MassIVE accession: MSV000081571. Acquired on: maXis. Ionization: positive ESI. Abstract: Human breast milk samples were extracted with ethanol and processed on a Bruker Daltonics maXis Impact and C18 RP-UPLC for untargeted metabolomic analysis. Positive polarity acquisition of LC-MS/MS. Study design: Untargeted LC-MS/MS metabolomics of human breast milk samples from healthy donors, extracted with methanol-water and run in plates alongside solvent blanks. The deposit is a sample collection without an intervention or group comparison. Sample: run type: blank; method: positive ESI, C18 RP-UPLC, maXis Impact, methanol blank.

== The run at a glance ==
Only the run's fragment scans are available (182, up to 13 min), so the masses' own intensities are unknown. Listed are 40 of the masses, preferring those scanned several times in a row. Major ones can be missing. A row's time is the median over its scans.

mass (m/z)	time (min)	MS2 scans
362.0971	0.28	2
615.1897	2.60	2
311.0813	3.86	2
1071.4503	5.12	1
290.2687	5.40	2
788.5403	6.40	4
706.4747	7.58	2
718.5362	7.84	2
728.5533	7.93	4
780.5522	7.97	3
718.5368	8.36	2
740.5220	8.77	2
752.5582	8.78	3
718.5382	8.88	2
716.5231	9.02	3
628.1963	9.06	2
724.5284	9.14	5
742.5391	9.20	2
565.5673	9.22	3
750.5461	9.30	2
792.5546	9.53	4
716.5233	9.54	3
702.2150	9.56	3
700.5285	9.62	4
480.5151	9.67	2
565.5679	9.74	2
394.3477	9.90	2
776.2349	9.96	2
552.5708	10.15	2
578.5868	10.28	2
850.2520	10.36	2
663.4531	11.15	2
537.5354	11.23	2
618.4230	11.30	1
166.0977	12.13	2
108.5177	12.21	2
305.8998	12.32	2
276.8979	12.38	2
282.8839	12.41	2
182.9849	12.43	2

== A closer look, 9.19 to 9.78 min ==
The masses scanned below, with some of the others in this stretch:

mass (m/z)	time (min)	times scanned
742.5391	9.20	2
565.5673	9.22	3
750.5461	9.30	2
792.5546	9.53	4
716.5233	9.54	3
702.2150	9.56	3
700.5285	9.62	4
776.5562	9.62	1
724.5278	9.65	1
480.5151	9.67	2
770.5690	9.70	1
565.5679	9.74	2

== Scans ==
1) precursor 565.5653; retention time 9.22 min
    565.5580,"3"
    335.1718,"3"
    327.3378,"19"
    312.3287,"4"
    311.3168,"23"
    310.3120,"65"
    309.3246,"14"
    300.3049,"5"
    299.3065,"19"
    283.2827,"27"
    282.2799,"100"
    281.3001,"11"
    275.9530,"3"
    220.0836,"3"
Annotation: [M+H]+ of C36H72N2O2; probably N-[2-(hexadecanoylamino)ethyl]octadecanamide, CCCCCCCCCCCCCCCCCC(=O)NCCNC(=O)CCCCCCCCCCCCCCC or a near isomer. Estimated probability 0.74. Likely class: Fatty Acyls. This scan alone may not settle the call.
Peaks:
282.2799: C18H36NO+
299.3065: C18H39N2O+
310.3120: C20H40NO+
327.3378: C20H43N2O+

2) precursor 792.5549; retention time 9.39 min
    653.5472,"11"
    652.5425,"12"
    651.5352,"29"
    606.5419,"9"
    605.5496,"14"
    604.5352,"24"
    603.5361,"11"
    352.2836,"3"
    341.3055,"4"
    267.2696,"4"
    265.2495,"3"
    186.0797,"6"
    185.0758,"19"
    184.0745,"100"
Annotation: The ion is C45H79NO8P+.

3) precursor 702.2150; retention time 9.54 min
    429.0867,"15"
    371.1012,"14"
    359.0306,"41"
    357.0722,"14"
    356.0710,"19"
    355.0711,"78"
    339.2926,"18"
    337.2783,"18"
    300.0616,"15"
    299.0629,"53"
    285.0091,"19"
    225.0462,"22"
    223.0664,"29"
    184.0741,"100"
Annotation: Likely siloxane background ion. Estimated probability 0.95.

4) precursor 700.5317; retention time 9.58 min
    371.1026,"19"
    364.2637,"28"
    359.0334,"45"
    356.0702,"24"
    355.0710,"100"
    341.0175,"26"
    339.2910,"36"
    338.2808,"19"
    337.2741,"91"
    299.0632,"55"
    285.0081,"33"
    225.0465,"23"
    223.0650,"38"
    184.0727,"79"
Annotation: Not annotated.

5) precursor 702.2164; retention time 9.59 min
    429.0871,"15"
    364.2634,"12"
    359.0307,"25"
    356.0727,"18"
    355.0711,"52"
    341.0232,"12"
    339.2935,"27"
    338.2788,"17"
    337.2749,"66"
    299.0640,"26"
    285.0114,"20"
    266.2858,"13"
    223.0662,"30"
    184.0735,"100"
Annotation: Likely siloxane background ion. This scan alone may not settle the call. Estimated probability 0.91.

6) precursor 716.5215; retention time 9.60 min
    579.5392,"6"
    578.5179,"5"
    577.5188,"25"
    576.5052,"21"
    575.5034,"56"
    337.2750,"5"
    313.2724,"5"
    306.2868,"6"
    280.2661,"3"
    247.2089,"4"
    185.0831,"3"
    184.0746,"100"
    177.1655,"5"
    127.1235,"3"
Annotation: The ion is C39H75NO8P+. This scan alone may not settle the call. Estimated probability 0.96.
Peaks:
313.2724: C19H37O3+
337.2750: C21H37O3+
575.5034: C37H67O4+ (C2H8NO4P lost)
577.5188: C37H69O4+ (C2H6NO4P lost)

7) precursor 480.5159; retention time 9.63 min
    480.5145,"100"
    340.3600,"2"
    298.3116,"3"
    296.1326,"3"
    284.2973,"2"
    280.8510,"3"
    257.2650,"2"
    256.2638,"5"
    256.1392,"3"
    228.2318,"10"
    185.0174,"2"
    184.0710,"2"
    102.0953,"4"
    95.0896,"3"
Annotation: Ion formula probably C32H66NO+. This scan alone may not settle the call.

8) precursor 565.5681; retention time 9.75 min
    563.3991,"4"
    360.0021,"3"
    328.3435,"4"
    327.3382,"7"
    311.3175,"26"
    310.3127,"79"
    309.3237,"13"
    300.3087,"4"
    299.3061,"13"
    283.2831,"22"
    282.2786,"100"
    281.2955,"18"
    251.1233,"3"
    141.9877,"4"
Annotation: The ion is C36H73N2O2+. This scan alone may not settle the call.

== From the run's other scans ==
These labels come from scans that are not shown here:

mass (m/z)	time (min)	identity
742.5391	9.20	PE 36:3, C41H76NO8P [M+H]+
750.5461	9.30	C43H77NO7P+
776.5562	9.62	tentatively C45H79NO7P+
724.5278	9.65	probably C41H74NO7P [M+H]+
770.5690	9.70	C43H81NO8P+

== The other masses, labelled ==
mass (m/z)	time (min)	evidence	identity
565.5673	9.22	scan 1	likely N-[2-(hexadecanoylamino)ethyl]octadecanamide or an isomer, C36H72N2O2 [M+H]+, usually a lab contaminant
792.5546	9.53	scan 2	probably C45H79NO8P+
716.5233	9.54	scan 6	probably C39H75NO8P+
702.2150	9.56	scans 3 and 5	probably a siloxane background ion
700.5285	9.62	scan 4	not assigned
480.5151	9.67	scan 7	tentatively C32H66NO+
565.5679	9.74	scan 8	probably C36H73N2O2+